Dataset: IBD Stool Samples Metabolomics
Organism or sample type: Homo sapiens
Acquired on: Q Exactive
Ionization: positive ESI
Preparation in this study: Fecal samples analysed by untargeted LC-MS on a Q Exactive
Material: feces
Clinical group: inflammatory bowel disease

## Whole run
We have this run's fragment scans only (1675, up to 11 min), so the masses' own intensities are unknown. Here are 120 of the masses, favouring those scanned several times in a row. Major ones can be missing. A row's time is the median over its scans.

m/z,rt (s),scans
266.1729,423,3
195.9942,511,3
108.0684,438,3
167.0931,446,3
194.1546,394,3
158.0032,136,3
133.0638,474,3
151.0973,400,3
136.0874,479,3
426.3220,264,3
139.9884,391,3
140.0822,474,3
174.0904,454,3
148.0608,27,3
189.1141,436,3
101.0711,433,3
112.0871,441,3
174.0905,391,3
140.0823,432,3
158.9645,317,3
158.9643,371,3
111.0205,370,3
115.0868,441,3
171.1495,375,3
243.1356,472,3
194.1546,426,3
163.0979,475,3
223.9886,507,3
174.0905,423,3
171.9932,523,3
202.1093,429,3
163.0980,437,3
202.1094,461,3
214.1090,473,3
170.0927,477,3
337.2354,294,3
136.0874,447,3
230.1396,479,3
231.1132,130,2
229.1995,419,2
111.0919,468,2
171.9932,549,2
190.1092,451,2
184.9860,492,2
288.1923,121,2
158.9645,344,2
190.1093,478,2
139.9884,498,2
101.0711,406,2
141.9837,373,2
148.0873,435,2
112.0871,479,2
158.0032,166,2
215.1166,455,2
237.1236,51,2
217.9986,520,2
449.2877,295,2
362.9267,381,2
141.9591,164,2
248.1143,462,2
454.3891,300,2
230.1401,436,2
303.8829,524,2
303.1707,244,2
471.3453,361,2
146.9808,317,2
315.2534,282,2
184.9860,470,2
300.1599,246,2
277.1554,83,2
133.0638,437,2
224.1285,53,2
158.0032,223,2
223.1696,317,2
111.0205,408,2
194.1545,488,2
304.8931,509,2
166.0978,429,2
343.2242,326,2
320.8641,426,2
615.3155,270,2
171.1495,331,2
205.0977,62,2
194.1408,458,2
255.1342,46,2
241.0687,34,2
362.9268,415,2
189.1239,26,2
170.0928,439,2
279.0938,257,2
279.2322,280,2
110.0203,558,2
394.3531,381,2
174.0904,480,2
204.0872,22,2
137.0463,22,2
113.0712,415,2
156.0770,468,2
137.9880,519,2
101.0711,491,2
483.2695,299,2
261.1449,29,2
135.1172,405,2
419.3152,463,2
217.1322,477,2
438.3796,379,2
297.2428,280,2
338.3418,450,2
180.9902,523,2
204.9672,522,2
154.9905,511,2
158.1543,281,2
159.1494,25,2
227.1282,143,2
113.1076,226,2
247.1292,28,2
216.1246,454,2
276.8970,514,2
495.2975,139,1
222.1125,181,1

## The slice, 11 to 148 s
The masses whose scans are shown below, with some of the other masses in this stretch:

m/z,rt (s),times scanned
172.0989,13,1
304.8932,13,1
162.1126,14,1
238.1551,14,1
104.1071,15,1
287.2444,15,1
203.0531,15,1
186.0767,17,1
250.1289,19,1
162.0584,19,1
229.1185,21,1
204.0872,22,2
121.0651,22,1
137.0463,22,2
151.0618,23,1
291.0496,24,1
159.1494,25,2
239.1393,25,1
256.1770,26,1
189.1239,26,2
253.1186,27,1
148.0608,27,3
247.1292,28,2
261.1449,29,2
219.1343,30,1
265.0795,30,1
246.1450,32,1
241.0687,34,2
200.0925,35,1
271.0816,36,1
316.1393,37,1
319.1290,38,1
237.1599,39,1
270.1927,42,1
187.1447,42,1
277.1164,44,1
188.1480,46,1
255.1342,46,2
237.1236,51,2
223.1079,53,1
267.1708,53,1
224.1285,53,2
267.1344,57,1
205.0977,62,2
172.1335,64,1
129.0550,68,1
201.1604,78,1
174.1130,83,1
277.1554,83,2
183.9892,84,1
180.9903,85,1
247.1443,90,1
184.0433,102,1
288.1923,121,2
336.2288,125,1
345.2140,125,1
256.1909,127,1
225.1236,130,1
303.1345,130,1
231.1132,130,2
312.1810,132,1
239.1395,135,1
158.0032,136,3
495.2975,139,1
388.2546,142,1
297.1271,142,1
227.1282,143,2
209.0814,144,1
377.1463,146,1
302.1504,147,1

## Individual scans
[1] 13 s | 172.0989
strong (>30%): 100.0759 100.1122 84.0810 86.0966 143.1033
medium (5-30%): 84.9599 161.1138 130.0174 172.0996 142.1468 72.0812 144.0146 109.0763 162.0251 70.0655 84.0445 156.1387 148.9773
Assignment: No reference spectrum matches. No confident formula. Fragments with one fitting formula: 100.1122 C6H14N+, 100.0759 C5H10NO+, 86.0966 C5H12N+, 84.0810 C5H10N+, 72.0812 C4H10N+. Commonly read as 86.0966 (leucine or isoleucine immonium), 84.0810 (lysine or pipecolate immonium), though other structures fit.

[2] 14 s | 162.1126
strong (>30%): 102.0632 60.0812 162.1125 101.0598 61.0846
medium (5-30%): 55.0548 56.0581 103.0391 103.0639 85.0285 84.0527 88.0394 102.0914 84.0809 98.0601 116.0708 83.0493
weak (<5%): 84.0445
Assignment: Assigned product ions: 101.0598 C5H9O2+, 60.0812 C3H10N+, 55.0548 C4H7+. Ion formula C7H16NO3+; adduct and structure open.

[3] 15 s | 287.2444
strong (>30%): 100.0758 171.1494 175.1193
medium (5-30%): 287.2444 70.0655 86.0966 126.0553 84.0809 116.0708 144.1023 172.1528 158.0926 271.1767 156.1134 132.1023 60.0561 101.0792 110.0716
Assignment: Fragments: 175.1193 C6H15N4O2+, 171.1494 C9H19N2O+, 100.0758 C5H10NO+, 70.0655 C4H8N+. Tentatively N1,N12-Diacetylspermine, CC(=O)NCCCNCCCCNCCCNC(C)=O (C14H30N4O2, [M+H]+). Class: Carboximidic acids and derivatives.
Possible structures for C14H30N4O2 [M+H]+ (probability): 69% N1,N12-Diacetylspermine, CC(=O)NCCCNCCCCNCCCNC(C)=O; 31% something else

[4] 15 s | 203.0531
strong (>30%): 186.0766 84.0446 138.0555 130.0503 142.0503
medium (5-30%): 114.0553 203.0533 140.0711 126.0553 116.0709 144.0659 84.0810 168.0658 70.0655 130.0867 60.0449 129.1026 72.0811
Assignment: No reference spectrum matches. No confident formula. Fragments with one fitting formula: 138.0555 C7H8NO2+, 130.0503 C5H8NO3+, 126.0553 C6H8NO2+, 84.0446 C4H6NO+, 60.0449 C2H6NO+. Commonly read as 84.0446 (glutamate or glutamine fragment), though other structures fit.

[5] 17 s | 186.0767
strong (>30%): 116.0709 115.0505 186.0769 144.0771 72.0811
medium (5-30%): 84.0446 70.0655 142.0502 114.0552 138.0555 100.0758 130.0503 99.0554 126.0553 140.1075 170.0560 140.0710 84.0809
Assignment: Fragments: 116.0709 C5H10NO2+, 84.0446 C4H6NO+, 72.0811 C4H10N+. Best ion formula, uncertain: C8H12NO4+.

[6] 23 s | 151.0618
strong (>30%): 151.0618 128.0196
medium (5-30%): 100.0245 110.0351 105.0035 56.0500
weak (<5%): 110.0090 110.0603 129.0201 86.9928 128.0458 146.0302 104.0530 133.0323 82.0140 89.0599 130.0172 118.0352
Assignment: Best ion formula, uncertain: C5H12NO2S+. What was isolated is the M+1 isotope of that ion.

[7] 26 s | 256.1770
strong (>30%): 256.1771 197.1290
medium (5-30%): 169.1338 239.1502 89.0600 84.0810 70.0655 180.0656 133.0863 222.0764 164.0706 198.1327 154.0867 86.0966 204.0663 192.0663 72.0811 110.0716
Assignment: Assigned ions: 239.1502 C11H19N4O2+, 197.1290 C10H17N2O2+, 169.1338 C9H17N2O+, 84.0810 C5H10N+. Best ion formula, uncertain: C11H22N5O2+.

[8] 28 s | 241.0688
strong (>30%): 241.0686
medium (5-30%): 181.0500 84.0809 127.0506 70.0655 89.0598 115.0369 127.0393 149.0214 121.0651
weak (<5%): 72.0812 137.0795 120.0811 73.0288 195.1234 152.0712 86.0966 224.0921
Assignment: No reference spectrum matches. No confident formula. Fragments with one fitting formula: 127.0393 C6H7O3+, 120.0811 C8H10N+, 89.0598 C4H9O2+, 73.0288 C3H5O2+, 70.0655 C4H8N+. Commonly read as 120.0811 (phenylalanine immonium), 89.0598 (polyethylene glycol unit), 70.0655 (proline immonium), though other structures fit.

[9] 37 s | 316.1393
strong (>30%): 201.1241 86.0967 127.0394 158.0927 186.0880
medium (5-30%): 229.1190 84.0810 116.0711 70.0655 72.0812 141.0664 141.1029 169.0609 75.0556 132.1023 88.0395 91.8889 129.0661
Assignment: Best ion formula, uncertain: C14H22NO7+. Another ion of the same compound would help confirm this.

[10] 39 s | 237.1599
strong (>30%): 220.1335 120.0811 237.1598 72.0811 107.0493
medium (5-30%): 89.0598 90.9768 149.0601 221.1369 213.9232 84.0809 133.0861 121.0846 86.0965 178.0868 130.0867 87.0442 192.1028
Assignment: Fragments: 220.1335 C13H18NO2+, 120.0811 C8H10N+, 107.0493 C7H7O+, 72.0811 C4H10N+. Tentatively N-(4-aminobutyl)-3-(4-hydroxyphenyl)propanimidic acid, NCCCCNC(=O)CCc1ccc(O)cc1 (C13H20N2O2, [M+H]+).
Possible structures for C13H20N2O2 [M+H]+ (probability): 60% N-(4-aminobutyl)-3-(4-hydroxyphenyl)propanimidic acid, NCCCCNC(=O)CCc1ccc(O)cc1; 5% N-(4-aminobutyl)-3-(2-hydroxyphenyl)propanamide, NCCCCNC(=O)CCc1ccccc1O; 35% something else

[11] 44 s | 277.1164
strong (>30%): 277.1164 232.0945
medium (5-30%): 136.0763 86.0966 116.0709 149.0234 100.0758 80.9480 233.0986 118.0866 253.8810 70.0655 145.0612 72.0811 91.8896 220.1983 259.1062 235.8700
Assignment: Fragments: 232.0945 C11H15NNaO3+, 149.0234 C8H5O3+, 136.0763 C8H10NO+, 116.0709 C5H10NO2+, 100.0758 C5H10NO+, 86.0966 C5H12N+. Best ion formula, uncertain: C12H18N2NaO4+.

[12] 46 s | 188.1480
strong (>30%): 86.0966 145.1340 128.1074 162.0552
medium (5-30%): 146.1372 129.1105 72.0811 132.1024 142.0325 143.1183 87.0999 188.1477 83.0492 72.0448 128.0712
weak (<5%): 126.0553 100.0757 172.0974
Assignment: [M+H]+ of C9H18N2O2, probably N-(5-acetamidopentyl)acetamide, CC(=O)NCCCCCNC(C)=O. Class: Carboxylic acids and derivatives. What was isolated is the M+1 isotope of that ion.

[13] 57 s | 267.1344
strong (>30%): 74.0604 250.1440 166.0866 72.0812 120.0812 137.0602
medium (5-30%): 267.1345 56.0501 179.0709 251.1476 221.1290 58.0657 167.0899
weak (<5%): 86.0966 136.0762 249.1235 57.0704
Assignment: Assigned ions: 166.0866 C9H12NO2+, 74.0604 C3H8NO+. Likely H-Thr-Phe-OH, CC(O)C(N)C(=O)NC(Cc1ccccc1)C(=O)O or a close isomer (C13H18N2O4, [M+H]+). Class: Carboxylic acids and derivatives.

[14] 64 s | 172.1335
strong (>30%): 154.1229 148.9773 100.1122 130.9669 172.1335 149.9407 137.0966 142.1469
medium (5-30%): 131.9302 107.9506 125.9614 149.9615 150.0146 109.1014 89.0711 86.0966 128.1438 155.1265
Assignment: Fragment formulas: 154.1229 C9H16NO+, 100.1122 C6H14N+. Likely gabapentin, NCC1(CC(=O)O)CCCCC1 or a close isomer (C9H17NO2, [M+H]+). Some main peaks are unassigned, so the spectrum may be mixed.

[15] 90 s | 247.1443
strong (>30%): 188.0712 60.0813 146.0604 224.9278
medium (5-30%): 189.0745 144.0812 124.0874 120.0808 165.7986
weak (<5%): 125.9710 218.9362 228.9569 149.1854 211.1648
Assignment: Assigned ions: 188.0712 C11H10NO2+, 146.0604 C9H8NO+, 144.0812 C10H10N+, 60.0813 C3H10N+. [M]+ of C14H19N2O2, probably Hypaphorine, C[N+](C)(C)C(Cc1c[nH]c2ccccc12)C(=O)O.
Possible structures for C14H19N2O2 [M]+ (probability): 88% Hypaphorine, C[N+](C)(C)C(Cc1c[nH]c2ccccc12)C(=O)O; 12% something else

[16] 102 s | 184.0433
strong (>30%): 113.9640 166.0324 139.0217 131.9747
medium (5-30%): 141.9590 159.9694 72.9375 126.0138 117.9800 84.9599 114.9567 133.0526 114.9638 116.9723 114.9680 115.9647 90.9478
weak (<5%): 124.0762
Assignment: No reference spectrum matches. No confident formula. Precursor loses H2O to 166.0324, CH3NO to 139.0217.

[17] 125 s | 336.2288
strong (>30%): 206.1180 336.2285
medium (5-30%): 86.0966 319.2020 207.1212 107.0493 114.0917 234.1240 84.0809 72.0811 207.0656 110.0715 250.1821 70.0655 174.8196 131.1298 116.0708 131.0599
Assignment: Assigned product ions: 319.2020 C18H27N2O3+, 234.1240 C12H16N3O2+, 206.1180 C12H16NO2+, 114.0917 C6H12NO+, 107.0493 C7H7O+, 86.0966 C5H12N+. Ion C18H30N3O3+, likely [M+H]+ of C18H29N3O3; structure open.
Possible structures for C18H29N3O3 [M+H]+ (probability): 15% CC(=O)NCCCCNCCCNC(=O)CCc1ccc(O)cc1 (in silico); 3% CC(=O)NCCCNCCCCNC(=O)CCc1ccc(O)cc1 (in silico); 82% something else

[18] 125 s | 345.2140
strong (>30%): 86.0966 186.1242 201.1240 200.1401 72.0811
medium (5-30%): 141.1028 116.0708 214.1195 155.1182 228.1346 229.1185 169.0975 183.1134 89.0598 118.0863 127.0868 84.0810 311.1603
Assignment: Assigned product ions: 201.1240 C9H17N2O3+, 186.1242 C8H16N3O2+, 86.0966 C5H12N+. Ion C15H29N4O5+, likely [M+H]+ of C15H28N4O5; structure open.

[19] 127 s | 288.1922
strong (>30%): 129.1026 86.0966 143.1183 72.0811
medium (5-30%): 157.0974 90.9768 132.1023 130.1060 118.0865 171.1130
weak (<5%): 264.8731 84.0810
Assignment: Assigned ions: 157.0974 C7H13N2O2+, 143.1183 C7H15N2O+, 132.1023 C6H14NO2+, 129.1026 C6H13N2O+, 86.0966 C5H12N+, 72.0811 C4H10N+. Ion C13H26N3O4+, likely [M+H]+ of C13H25N3O4; structure open. Class: Carboxylic acids and derivatives.
Possible structures for C13H25N3O4 [M+H]+ (probability): 32% Gly-Val-Leu, CC(C)CC(NC(=O)C(NC(=O)CN)C(C)C)C(=O)O; 7% Gly-Val-Ile, CCC(C)C(NC(=O)C(NC(=O)CN)C(C)C)C(=O)O; 61% something else

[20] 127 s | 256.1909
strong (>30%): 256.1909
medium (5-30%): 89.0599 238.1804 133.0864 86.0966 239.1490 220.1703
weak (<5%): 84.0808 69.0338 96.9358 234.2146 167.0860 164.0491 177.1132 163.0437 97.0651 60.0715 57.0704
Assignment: Assigned ions: 238.1804 C14H24NO2+, 220.1703 C14H22NO+, 86.0966 C5H12N+, 84.0808 C5H10N+. Best ion formula, uncertain: C14H26NO3+.

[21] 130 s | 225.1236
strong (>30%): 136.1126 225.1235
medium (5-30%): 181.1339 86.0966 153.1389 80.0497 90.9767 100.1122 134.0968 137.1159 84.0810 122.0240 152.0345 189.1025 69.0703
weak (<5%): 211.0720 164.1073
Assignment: Assigned ions: 181.1339 C10H17N2O+, 136.1126 C9H14N+, 86.0966 C5H12N+. Ion C11H17N2O3+, likely [M+H]+ of C11H16N2O3; structure open.
Possible structures for C11H16N2O3 [M+H]+ (probability): 12% NCCCCCn1c(C=O)ccc1C(=O)O (in silico); 88% something else

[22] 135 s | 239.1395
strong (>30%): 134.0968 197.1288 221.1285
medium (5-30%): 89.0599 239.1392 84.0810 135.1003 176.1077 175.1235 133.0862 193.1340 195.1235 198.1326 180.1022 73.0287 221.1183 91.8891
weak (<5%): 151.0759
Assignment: Peaks explained: 221.1285 C12H17N2O2+, 197.1288 C10H17N2O2+, 176.1077 C11H14NO+, 175.1235 C11H15N2+, 134.0968 C9H12N+, 84.0810 C5H10N+. Ion formula C12H19N2O3+; adduct and structure open. Class: Carboxylic acids and derivatives.

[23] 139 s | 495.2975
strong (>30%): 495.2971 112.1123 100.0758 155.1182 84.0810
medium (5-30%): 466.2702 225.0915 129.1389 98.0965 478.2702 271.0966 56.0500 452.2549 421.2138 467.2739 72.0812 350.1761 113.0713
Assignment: Assigned ions: 112.1123 C7H14N+, 100.0758 C5H10NO+. Ion C28H39N4O4+, likely [M+H]+ of C28H38N4O4; structure open.
Possible structures for C28H38N4O4 [M+H]+ (probability): 17% O=C1CC2NCCCNCCCCN(CCCN1)C(=O)CCc1ccc(O)c(c1)Oc1ccc2cc1 (in silico); 3% O=C1CC2NCCCNCCCCN(CCCN1)C(=O)C(Cc1ccc(O)cc1)c1cc2ccc1O (in silico); 80% something else

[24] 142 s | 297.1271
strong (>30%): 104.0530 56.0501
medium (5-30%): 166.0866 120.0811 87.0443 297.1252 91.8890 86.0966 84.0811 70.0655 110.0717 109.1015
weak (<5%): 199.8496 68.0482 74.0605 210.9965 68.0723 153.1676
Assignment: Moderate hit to H-Met-Phe-OH, S(C)CCC(N)C(=O)NC(Cc1ccccc1)C(=O)O; C14H20N2O3S as [M+H]+. The formula is firmer than the structure.

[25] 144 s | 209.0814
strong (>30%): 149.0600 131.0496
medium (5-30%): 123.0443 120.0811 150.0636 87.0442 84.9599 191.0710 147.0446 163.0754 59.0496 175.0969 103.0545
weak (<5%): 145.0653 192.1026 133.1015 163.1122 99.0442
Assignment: Fragment formulas: 191.0710 C11H11O3+, 149.0600 C9H9O2+, 147.0446 C9H7O2+, 131.0496 C9H7O+, 123.0443 C7H7O2+, 87.0442 C4H7O2+. Formula only (level 4): ion C11H13O4+; adduct uncertain.

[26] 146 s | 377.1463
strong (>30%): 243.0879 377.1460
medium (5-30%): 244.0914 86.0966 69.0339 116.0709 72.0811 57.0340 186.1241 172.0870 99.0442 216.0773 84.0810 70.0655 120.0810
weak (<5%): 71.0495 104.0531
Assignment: Assigned product ions: 243.0879 C12H11N4O2+, 216.0773 C11H10N3O2+, 172.0870 C10H10N3+, 99.0442 C5H7O2+, 69.0339 C4H5O+, 57.0340 C3H5O+. Formula C17H20N4O6, ion [M+H]+. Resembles Riboflavin (Cc1cc2nc3c(O)nc(=O)nc-3n(CC(O)C(O)C(O)CO)c2cc1C) but not peak for peak; possibly an isomer.

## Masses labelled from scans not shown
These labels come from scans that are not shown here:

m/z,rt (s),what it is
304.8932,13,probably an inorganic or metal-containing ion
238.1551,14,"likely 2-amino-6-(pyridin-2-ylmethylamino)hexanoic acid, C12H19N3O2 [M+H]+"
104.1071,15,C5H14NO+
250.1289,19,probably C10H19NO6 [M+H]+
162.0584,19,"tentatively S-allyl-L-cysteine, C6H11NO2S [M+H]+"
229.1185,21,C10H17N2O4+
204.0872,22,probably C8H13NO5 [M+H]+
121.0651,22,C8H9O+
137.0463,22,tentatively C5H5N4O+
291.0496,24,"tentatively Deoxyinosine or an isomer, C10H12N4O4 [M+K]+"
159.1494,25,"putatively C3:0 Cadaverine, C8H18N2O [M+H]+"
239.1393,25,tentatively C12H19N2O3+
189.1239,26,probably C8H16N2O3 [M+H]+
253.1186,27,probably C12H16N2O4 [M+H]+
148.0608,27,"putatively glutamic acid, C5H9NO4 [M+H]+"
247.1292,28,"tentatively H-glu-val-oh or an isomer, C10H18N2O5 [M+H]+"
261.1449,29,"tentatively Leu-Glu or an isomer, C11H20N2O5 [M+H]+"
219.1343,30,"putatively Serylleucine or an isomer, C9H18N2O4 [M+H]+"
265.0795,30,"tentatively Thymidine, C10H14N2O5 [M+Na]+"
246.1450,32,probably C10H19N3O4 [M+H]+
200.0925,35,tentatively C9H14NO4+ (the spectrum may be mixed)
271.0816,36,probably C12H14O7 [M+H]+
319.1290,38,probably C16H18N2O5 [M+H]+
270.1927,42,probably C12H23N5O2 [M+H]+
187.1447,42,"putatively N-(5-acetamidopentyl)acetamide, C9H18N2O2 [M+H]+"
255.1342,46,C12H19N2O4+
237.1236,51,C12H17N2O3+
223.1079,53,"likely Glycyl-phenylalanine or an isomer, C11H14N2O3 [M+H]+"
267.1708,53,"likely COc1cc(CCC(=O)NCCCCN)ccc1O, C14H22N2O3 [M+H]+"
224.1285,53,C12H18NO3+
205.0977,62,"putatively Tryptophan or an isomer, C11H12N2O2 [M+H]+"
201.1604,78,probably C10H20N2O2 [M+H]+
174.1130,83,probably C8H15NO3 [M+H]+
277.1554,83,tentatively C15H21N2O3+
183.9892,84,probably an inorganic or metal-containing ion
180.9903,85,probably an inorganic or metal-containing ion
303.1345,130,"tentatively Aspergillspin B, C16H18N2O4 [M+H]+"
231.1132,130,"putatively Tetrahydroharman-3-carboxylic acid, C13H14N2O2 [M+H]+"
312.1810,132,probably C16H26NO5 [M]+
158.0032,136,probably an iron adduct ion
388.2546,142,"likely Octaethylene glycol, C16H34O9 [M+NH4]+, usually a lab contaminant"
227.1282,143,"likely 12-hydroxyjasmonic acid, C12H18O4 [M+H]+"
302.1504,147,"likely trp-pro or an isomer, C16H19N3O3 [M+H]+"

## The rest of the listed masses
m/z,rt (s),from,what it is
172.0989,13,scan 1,unassigned
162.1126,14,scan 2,C7H16NO3+
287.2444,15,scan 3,"tentatively N1,N12-Diacetylspermine, C14H30N4O2 [M+H]+"
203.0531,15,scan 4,unassigned
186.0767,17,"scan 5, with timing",probably [M+H-H2O]+ of the molecule that gives 204.0872 (C8H13NO5)
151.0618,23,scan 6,perhaps an isotope peak of C5H12NO2S+
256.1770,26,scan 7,tentatively C11H22N5O2+
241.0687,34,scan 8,unassigned
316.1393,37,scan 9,tentatively C14H22NO7+
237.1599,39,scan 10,"tentatively N-(4-aminobutyl)-3-(4-hydroxyphenyl)propanimidic acid, C13H20N2O2 [M+H]+"
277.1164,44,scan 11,tentatively C12H18N2NaO4+
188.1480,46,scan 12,perhaps an isotope peak of C9H19N2O2+
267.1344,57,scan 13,"likely H-Thr-Phe-OH or an isomer, C13H18N2O4 [M+H]+"
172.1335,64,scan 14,"likely gabapentin or an isomer, C9H17NO2 [M+H]+ (the spectrum may be mixed)"
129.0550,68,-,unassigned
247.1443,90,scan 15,"likely Hypaphorine, C14H19N2O2 [M]+"
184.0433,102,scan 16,unassigned
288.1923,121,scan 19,probably C13H25N3O4 [M+H]+
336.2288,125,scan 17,probably C18H29N3O3 [M+H]+
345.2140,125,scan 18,probably C15H28N4O5 [M+H]+
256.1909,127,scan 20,tentatively C14H26NO3+
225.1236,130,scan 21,probably C11H16N2O3 [M+H]+
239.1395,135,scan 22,C12H19N2O3+
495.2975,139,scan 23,probably C28H38N4O4 [M+H]+
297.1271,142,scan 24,"tentatively H-Met-Phe-OH or an isomer, C14H20N2O3S [M+H]+"
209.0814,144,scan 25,C11H13O4+
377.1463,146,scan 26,"tentatively Riboflavin or an isomer, C17H20N4O6 [M+H]+"

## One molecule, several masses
- At 22 s, 2 masses probably come from one molecule, C8H13NO5: 204.0872 [M+H]+ and 186.0767 [M+H-H2O]+.